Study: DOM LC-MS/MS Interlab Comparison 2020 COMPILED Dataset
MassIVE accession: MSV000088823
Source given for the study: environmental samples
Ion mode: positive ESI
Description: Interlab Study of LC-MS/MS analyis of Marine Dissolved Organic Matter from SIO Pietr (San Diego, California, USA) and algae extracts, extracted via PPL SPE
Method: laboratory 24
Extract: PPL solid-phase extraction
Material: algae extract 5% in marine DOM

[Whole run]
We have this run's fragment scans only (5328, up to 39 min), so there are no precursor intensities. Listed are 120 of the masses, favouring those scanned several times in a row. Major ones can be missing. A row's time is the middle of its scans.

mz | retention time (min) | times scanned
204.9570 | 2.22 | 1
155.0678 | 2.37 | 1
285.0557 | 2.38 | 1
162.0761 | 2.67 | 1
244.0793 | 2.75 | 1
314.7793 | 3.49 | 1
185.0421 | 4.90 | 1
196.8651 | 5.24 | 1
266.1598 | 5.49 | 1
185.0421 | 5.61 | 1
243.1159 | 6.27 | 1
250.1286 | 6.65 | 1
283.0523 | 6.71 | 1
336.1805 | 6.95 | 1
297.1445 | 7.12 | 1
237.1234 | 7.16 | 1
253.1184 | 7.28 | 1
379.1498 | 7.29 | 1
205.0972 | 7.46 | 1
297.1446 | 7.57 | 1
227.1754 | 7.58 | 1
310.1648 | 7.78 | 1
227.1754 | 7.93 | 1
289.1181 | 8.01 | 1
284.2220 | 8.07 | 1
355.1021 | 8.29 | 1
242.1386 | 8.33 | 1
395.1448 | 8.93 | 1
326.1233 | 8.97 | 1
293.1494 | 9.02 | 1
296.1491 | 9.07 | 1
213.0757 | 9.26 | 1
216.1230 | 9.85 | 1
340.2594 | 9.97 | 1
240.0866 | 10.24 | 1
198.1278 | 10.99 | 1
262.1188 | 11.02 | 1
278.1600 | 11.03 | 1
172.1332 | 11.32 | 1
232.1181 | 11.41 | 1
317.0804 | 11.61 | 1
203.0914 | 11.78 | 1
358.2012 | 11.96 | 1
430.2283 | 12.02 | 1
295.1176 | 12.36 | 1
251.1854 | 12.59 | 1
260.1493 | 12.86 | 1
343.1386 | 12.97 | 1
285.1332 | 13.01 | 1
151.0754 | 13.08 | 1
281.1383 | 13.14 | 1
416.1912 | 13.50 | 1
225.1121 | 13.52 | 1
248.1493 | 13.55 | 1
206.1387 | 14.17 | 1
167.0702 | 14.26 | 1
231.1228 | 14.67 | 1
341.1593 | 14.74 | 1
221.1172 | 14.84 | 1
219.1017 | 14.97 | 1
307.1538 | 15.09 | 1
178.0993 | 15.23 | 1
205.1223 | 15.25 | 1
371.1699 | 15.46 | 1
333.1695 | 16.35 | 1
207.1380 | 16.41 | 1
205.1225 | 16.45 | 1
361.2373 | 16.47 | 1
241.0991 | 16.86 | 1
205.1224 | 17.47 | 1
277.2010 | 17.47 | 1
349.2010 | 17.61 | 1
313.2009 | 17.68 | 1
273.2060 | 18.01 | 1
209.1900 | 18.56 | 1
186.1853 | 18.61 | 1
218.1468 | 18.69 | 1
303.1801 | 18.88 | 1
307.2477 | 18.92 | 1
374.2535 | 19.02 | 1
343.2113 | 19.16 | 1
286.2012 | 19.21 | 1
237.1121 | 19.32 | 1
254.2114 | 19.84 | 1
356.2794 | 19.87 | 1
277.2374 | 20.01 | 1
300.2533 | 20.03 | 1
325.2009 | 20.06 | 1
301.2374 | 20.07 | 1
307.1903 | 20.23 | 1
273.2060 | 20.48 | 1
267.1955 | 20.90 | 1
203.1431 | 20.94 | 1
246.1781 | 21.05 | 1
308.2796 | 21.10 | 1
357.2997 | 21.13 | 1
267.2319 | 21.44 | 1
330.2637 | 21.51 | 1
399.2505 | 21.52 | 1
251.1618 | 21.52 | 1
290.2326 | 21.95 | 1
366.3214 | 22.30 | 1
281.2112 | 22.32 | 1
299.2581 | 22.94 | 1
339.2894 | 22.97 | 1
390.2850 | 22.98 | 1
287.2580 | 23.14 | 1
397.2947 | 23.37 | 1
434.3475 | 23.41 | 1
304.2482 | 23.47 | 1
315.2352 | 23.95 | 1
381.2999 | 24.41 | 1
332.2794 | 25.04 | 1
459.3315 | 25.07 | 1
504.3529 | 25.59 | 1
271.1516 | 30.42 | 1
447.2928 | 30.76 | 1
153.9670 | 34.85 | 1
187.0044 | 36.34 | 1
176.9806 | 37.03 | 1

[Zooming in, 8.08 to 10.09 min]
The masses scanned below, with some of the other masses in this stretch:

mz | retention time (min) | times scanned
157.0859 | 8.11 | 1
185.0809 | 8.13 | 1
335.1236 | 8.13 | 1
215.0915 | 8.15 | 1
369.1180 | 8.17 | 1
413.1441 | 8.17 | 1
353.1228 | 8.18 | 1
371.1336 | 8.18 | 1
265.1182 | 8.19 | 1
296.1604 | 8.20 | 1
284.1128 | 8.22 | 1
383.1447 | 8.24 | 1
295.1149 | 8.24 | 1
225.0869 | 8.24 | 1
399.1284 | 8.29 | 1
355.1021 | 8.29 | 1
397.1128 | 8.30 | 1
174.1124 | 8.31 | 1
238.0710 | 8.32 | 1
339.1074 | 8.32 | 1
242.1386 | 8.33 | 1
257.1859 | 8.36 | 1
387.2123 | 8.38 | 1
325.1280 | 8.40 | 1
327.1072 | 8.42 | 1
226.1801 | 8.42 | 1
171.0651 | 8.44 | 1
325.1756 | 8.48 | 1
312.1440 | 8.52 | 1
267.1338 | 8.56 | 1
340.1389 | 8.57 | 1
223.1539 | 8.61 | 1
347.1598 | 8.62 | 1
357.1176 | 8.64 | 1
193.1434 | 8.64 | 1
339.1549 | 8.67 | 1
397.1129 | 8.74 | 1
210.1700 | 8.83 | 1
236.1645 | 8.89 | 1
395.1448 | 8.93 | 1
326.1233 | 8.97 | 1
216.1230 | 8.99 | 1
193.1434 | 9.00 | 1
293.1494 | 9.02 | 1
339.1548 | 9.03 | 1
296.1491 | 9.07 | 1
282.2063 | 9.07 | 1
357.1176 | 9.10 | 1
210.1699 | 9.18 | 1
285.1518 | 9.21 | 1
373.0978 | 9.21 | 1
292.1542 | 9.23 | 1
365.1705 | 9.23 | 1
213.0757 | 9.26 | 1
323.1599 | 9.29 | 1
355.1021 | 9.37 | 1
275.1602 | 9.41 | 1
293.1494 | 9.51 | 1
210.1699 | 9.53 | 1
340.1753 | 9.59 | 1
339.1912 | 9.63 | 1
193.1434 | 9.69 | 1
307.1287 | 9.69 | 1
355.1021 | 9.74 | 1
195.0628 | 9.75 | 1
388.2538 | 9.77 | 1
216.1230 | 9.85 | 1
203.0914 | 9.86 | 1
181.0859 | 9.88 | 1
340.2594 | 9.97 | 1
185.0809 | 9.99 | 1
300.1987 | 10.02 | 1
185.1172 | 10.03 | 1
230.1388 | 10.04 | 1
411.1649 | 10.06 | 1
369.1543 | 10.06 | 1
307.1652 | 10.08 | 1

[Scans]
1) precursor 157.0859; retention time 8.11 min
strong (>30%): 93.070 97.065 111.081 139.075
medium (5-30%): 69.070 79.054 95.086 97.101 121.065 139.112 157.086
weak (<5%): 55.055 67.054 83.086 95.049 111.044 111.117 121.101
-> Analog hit: Terrein | CC=CC1=CC(=O)C(O)C1O | [M+H]+ | delta +2.0157 | +H2. Ion C8H13O3+, neutral C8H12O3. Likely change: two more hydrogens (a reduced form). Treat the relationship as a lead only.
Peaks: 79.054 C6H7+; 83.086 C6H11+; 93.070 C7H9+; 95.049 C6H7O+; 95.086 C7H11+; 97.065 C6H9O+; 111.044 C6H7O2+; 111.081 C7H11O+; 121.065 C8H9O+; 139.075 C8H11O2+; 157.086 C8H13O3+ (precursor)

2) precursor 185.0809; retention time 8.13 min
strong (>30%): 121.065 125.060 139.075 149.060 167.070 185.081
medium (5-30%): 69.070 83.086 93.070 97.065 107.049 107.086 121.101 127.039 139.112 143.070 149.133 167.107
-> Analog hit: Hydroxyphenyllactic acid | O=C(O)C(O)Cc1ccc(O)cc1 | [M+H]+ | delta +2.0157 | +H2. Ion C9H13O4+, neutral C9H12O4. The link is tentative.
Peaks: 69.070 C5H9+; 83.086 C6H11+; 93.070 C7H9+; 97.065 C6H9O+; 107.049 C7H7O+; 121.065 C8H9O+; 125.060 C7H9O2+; 139.075 C8H11O2+; 149.060 C9H9O2+; 167.070 C9H11O3+; 185.081 C9H13O4+ (precursor)

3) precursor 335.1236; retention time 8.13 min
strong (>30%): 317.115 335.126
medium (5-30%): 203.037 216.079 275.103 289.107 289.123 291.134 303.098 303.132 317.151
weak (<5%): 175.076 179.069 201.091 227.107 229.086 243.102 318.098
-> Losses from the precursor: NH3 to 318.098, CH4O to 303.098, CO2 to 291.134, C2H4O2 to 275.103. Formula: undetermined. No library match.

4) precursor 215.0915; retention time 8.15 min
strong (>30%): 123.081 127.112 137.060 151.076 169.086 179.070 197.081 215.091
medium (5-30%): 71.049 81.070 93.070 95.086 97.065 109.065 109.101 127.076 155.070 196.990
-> Ion formula C10H15O5+; adduct and structure open. (p = 1.00).
Peaks: 71.049 C4H7O+; 81.070 C6H9+; 93.070 C7H9+; 95.086 C7H11+; 97.065 C6H9O+; 109.065 C7H9O+; 109.101 C8H13+; 123.081 C8H11O+; 127.076 C7H11O2+; 127.112 C8H15O+; 137.060 C8H9O2+; 151.076 C9H11O2+; 155.070 C8H11O3+; 169.086 C9H13O3+; 179.070 C10H11O3+; 197.081 C10H13O4+; 215.091 C10H15O5+ (precursor)

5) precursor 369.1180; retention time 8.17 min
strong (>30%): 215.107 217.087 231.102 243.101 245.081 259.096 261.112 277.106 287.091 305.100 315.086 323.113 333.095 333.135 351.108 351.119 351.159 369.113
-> Tentative composition C17H21O9+. (p = 0.68).
Peaks: 215.107 C14H15O2+; 217.087 C13H13O3+; 231.102 C14H15O3+; 243.101 C15H15O3+; 245.081 C14H13O4+; 259.096 C15H15O4+; 261.112 C15H17O4+; 287.091 C16H15O5+; 323.113 C16H19O7+; 351.108 C17H19O8+

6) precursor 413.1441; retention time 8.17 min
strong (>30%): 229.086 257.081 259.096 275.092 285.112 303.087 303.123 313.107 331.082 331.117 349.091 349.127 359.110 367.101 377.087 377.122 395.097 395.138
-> C19H25O10+; most likely C19H24O10 as [M+H]+. No structure assigned. (p = 0.83).
Peaks: 229.086 C14H13O3+; 259.096 C15H15O4+; 275.092 C15H15O5+; 285.112 C17H17O4+; 303.087 C16H15O6+; 303.123 C17H19O5+; 313.107 C18H17O5+; 331.082 C17H15O7+; 331.117 C18H19O6+; 349.091 C17H17O8+

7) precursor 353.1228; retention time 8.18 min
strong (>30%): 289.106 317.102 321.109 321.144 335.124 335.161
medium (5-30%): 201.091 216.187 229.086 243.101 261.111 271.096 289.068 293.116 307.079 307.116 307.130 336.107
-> Tentative composition C17H21O8+.

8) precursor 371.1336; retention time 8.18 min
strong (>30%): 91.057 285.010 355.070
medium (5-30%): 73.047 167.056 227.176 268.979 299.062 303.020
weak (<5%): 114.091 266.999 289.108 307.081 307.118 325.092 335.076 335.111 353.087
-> Likely siloxane background ion. (p = 0.95)

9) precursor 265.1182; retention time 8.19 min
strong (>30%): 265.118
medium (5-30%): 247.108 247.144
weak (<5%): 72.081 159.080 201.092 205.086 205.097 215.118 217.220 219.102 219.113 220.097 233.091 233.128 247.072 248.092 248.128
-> C13H17N2O4+; most likely C13H16N2O4 as [M+H]+. No structure assigned. (p = 0.84).
Peaks: 72.081 C4H10N+; 159.080 C11H11O+; 205.086 C12H13O3+; 205.097 C11H13N2O2+; 219.113 C12H15N2O2+; 220.097 C12H14NO3+; 247.108 C13H15N2O3+; 248.092 C13H14NO4+; 265.118 C13H17N2O4+ (precursor)

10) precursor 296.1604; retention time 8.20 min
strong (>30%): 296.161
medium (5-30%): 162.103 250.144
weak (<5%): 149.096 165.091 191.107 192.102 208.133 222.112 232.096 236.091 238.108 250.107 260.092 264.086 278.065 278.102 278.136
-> Ion formula C14H22N3O4+; adduct and structure open. Another ion of the same compound would help confirm this. (p = 0.96).
Peaks: 149.096 C10H13O+; 162.103 C9H12N3+; 165.091 C10H13O2+; 191.107 C12H15O2+; 192.102 C11H14NO2+; 208.133 C12H18NO2+; 222.112 C12H16NO3+; 236.091 C12H14NO4+; 238.108 C12H16NO4+; 250.107 C13H16NO4+; 296.161 C14H22N3O4+ (precursor)

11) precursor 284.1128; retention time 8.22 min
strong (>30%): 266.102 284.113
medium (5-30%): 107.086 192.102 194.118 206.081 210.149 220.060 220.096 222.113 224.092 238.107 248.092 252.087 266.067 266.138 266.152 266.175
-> C13H18NO6+; most likely C13H17NO6 as [M+H]+. No structure assigned. (p = 0.85).
Peaks: 107.086 C8H11+; 192.102 C11H14NO2+; 194.118 C11H16NO2+; 206.081 C11H12NO3+; 220.060 C11H10NO4+; 222.113 C12H16NO3+; 224.092 C11H14NO4+; 238.107 C12H16NO4+; 248.092 C13H14NO4+; 252.087 C12H14NO5+; 266.102 C13H16NO5+; 284.113 C13H18NO6+ (precursor)

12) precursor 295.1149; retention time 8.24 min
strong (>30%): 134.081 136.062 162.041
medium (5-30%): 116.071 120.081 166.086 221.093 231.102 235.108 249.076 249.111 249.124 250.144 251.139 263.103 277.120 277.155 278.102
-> C11H15N6O4+; most likely C11H14N6O4 as [M+H]+. No structure assigned. (p = 0.85).
Chance of each structure for C11H14N6O4 [M+H]+: NC(=O)Nc1ncnc2c1ncn2C1CC(O)C(CO)O1 0.09; O=C(Nc1ncnc2nc[nH]c12)NC1COC(CO)C1O (in silico) 0.03; something else 0.88
Peaks: 116.071 C5H10NO2+; 120.081 C8H10N+; 134.081 C5H12NO3+; 136.062 C5H6N5+; 162.041 C6H4N5O+; 249.111 C10H13N6O2+

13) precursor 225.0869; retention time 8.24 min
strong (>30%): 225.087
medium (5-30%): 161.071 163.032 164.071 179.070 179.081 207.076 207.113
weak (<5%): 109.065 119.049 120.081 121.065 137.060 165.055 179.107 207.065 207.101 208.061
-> C10H13N2O4+; most likely C10H12N2O4 as [M+H]+. No structure assigned. (p = 0.85).
Peaks: 109.065 C7H9O+; 119.049 C8H7O+; 120.081 C8H10N+; 121.065 C8H9O+; 137.060 C8H9O2+; 161.071 C9H9N2O+; 164.071 C9H10NO2+; 165.055 C9H9O3+; 179.081 C9H11N2O2+; 207.076 C10H11N2O3+; 208.061 C10H10NO4+; 225.087 C10H13N2O4+ (precursor)

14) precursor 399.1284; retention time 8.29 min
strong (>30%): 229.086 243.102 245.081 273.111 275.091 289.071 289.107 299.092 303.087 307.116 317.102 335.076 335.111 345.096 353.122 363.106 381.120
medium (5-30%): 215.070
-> C18H23O10+; most likely C18H22O10 as [M+H]+. No structure assigned. (p = 0.95).
Peaks: 215.070 C13H11O3+; 229.086 C14H13O3+; 243.102 C15H15O3+; 245.081 C14H13O4+; 275.091 C15H15O5+; 289.071 C15H13O6+; 289.107 C16H17O5+; 299.092 C17H15O5+; 303.087 C16H15O6+; 317.102 C17H17O6+; 335.076 C16H15O8+; 345.096 C18H17O7+

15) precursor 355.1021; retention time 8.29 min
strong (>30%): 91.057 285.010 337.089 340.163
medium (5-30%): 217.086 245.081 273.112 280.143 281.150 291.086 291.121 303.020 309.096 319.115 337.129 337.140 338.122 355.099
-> Losses from the precursor: CH2O2 + H2O to 291.086. Formula: undetermined. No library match.

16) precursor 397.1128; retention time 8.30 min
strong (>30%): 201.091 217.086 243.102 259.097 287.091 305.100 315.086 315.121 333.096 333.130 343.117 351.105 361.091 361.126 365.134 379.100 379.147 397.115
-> Tentative composition C18H21O10+. This spectrum alone may not be enough to confirm it. (p = 0.71).
Peaks: 201.091 C13H13O2+; 217.086 C13H13O3+; 243.102 C15H15O3+; 259.097 C15H15O4+; 287.091 C16H15O5+; 315.086 C17H15O6+; 397.115 C18H21O10+ (precursor)

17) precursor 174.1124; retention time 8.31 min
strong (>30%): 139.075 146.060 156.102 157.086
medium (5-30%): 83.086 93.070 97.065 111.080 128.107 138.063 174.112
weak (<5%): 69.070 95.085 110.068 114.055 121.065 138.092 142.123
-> Ion formula C8H16NO3+; adduct and structure open. (p = 1.00).
Peaks: 83.086 C6H11+; 93.070 C7H9+; 97.065 C6H9O+; 111.080 C7H11O+; 139.075 C8H11O2+; 156.102 C8H14NO2+; 157.086 C8H13O3+; 174.112 C8H16NO3+ (precursor)

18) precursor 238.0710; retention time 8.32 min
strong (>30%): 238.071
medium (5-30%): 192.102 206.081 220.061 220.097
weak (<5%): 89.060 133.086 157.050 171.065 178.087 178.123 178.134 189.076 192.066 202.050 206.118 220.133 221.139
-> Tentative composition C11H12NO5+.

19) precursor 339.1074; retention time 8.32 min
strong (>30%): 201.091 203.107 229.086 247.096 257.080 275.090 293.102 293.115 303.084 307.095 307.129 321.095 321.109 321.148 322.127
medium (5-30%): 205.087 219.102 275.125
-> Tentative composition C16H19O8+. This scan alone may not settle the call.

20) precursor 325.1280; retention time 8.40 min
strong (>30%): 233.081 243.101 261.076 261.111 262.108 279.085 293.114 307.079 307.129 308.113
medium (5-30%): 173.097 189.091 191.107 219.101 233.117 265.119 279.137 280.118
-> Tentative composition C16H21O7+. This scan alone may not settle the call.

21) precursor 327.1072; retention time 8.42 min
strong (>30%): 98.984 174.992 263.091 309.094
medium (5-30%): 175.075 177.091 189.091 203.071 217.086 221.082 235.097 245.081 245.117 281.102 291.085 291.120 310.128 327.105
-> C15H19O8+; most likely C15H18O8 as [M+H]+. No structure assigned. (p = 0.79).
Peaks: 175.075 C11H11O2+; 177.091 C11H13O2+; 189.091 C12H13O2+; 203.071 C12H11O3+; 217.086 C13H13O3+; 221.082 C12H13O4+; 235.097 C13H15O4+; 245.081 C14H13O4+; 263.091 C14H15O5+; 281.102 C14H17O6+; 327.105 C15H19O8+ (precursor)

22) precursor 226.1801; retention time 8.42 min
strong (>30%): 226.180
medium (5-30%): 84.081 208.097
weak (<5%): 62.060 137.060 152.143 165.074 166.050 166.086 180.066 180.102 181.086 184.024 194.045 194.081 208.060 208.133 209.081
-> Tentative composition C13H24NO2+.

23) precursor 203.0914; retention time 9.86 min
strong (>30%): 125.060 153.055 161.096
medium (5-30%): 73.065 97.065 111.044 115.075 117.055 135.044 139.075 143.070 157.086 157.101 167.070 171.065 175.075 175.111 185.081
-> C9H15O5+; most likely C9H14O5 as [M+H]+. No structure assigned. (p = 0.75).
Peaks: 73.065 C4H9O+; 97.065 C6H9O+; 111.044 C6H7O2+; 115.075 C6H11O2+; 117.055 C5H9O3+; 125.060 C7H9O2+; 135.044 C8H7O2+; 139.075 C8H11O2+; 143.070 C7H11O3+; 153.055 C8H9O3+; 157.086 C8H13O3+; 167.070 C9H11O3+; 171.065 C8H11O4+; 185.081 C9H13O4+

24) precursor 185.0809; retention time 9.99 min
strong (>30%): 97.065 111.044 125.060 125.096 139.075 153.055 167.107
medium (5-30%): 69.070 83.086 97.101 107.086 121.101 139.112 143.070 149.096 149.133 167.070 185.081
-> C9H13O4+; most likely C9H12O4 as [M+H]+. No structure assigned. (p = 0.82).
Peaks: 69.070 C5H9+; 83.086 C6H11+; 97.065 C6H9O+; 97.101 C7H13+; 107.086 C8H11+; 111.044 C6H7O2+; 125.060 C7H9O2+; 139.075 C8H11O2+; 143.070 C7H11O3+; 153.055 C8H9O3+; 167.070 C9H11O3+; 185.081 C9H13O4+ (precursor)

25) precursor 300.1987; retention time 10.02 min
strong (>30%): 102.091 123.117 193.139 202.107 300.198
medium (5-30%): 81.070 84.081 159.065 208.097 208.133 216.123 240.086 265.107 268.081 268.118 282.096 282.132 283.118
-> By mass alone: 123.117 C9H15+, 102.091 C5H12NO+, 84.081 C5H10N+, 81.070 C6H9+. Formula: undetermined. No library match.

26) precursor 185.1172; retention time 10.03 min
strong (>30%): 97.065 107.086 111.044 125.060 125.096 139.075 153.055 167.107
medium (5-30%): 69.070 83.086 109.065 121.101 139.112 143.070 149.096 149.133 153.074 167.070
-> C10H17O3+; most likely C10H16O3 as [M+H]+. No structure assigned. (p = 0.76).
Peaks: 69.070 C5H9+; 83.086 C6H11+; 97.065 C6H9O+; 107.086 C8H11+; 109.065 C7H9O+; 111.044 C6H7O2+; 121.101 C9H13+; 125.060 C7H9O2+; 125.096 C8H13O+; 139.075 C8H11O2+; 139.112 C9H15O+; 143.070 C7H11O3+; 149.096 C10H13O+; 167.107 C10H15O2+

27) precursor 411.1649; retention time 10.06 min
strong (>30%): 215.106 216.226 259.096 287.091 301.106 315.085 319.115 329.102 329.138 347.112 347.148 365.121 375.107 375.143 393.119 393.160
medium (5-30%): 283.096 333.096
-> C20H27O9+; most likely C20H26O9 as [M+H]+. No structure assigned. (p = 0.88).
Peaks: 215.106 C14H15O2+; 259.096 C15H15O4+; 283.096 C17H15O4+; 329.102 C18H17O6+; 329.138 C19H21O5+; 333.096 C17H17O7+; 347.112 C18H19O7+

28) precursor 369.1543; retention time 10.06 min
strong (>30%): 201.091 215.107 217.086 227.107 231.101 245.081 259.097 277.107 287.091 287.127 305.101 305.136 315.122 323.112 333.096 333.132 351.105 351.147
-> C18H25O8+; most likely C18H24O8 as [M+H]+. No structure assigned. (p = 0.95).
Peaks: 201.091 C13H13O2+; 215.107 C14H15O2+; 217.086 C13H13O3+; 227.107 C15H15O2+; 231.101 C14H15O3+; 259.097 C15H15O4+; 277.107 C15H17O5+; 287.091 C16H15O5+; 287.127 C17H19O4+

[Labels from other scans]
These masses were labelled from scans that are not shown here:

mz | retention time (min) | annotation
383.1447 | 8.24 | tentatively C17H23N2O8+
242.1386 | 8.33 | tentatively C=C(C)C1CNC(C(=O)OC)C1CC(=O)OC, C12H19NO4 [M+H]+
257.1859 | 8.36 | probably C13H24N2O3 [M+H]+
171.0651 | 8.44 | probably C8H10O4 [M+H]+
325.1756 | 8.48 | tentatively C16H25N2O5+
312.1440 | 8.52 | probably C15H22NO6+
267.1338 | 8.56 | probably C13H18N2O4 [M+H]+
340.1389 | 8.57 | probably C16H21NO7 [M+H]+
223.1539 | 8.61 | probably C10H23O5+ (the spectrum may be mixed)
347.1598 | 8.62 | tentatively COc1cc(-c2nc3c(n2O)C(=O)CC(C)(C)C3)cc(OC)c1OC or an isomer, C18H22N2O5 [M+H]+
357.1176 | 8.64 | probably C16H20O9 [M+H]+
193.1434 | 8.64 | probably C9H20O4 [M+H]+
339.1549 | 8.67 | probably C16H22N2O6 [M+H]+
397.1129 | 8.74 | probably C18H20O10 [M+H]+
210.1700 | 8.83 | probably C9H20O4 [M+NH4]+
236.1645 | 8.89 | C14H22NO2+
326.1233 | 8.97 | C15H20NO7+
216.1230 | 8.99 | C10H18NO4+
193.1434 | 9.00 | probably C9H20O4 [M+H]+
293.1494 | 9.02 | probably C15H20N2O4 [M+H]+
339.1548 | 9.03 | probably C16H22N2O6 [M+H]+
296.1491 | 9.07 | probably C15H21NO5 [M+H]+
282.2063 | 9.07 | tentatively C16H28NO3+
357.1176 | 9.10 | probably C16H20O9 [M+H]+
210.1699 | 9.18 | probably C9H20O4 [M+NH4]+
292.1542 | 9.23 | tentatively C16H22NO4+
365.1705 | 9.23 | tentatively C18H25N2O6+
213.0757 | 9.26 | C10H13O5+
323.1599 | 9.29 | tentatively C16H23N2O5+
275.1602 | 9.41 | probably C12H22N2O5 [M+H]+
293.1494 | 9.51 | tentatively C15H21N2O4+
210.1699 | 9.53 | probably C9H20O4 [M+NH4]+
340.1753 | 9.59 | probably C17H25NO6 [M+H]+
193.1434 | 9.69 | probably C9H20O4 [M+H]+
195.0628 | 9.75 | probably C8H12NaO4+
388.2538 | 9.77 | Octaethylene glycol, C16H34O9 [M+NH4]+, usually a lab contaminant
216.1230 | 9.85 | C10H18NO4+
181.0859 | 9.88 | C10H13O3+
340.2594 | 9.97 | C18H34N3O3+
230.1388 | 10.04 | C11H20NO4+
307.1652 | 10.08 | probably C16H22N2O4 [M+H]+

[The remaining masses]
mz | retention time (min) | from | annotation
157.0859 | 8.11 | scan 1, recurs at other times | probably C8H12O3 [M+H]+ (perhaps background, or a peak's tail)
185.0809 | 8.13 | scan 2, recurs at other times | probably C9H12O4 [M+H]+ (perhaps background, or a peak's tail)
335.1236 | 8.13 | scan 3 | not assigned
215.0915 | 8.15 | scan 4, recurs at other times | C10H15O5+ (perhaps background, or a peak's tail)
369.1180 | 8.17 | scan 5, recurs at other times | tentatively C17H21O9+ (perhaps background, or a peak's tail)
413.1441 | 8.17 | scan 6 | probably C19H24O10 [M+H]+
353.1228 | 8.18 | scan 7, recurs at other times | tentatively C17H21O8+ (perhaps background, or a peak's tail)
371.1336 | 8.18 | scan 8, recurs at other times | probably a siloxane background ion (perhaps background, or a peak's tail)
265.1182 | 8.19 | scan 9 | probably C13H16N2O4 [M+H]+
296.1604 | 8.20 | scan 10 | probably C14H22N3O4+
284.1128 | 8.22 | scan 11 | probably C13H17NO6 [M+H]+
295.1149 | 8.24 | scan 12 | probably C11H14N6O4 [M+H]+
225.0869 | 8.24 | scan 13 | probably C10H12N2O4 [M+H]+
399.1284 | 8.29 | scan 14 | probably C18H22O10 [M+H]+
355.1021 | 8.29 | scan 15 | not assigned
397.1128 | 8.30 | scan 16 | tentatively C18H21O10+
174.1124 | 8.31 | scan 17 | C8H16NO3+
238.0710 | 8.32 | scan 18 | tentatively C11H12NO5+
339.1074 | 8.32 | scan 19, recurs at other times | tentatively C16H19O8+ (perhaps background, or a peak's tail)
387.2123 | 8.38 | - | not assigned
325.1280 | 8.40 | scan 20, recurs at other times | tentatively C16H21O7+ (perhaps background, or a peak's tail)
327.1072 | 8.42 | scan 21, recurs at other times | probably C15H18O8 [M+H]+ (perhaps background, or a peak's tail)
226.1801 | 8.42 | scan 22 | tentatively C13H24NO2+
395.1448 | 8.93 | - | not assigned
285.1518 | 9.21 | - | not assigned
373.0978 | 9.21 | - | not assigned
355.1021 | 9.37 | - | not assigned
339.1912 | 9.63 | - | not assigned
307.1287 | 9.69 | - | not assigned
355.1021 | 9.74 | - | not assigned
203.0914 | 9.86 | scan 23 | probably C9H14O5 [M+H]+
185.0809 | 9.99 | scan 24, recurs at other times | probably C9H12O4 [M+H]+ (perhaps background, or a peak's tail)
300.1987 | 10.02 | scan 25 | not assigned
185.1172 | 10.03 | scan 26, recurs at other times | probably C10H16O3 [M+H]+ (perhaps background, or a peak's tail)
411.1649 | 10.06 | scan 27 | probably C20H26O9 [M+H]+
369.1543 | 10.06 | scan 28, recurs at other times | probably C18H24O8 [M+H]+ (perhaps background, or a peak's tail)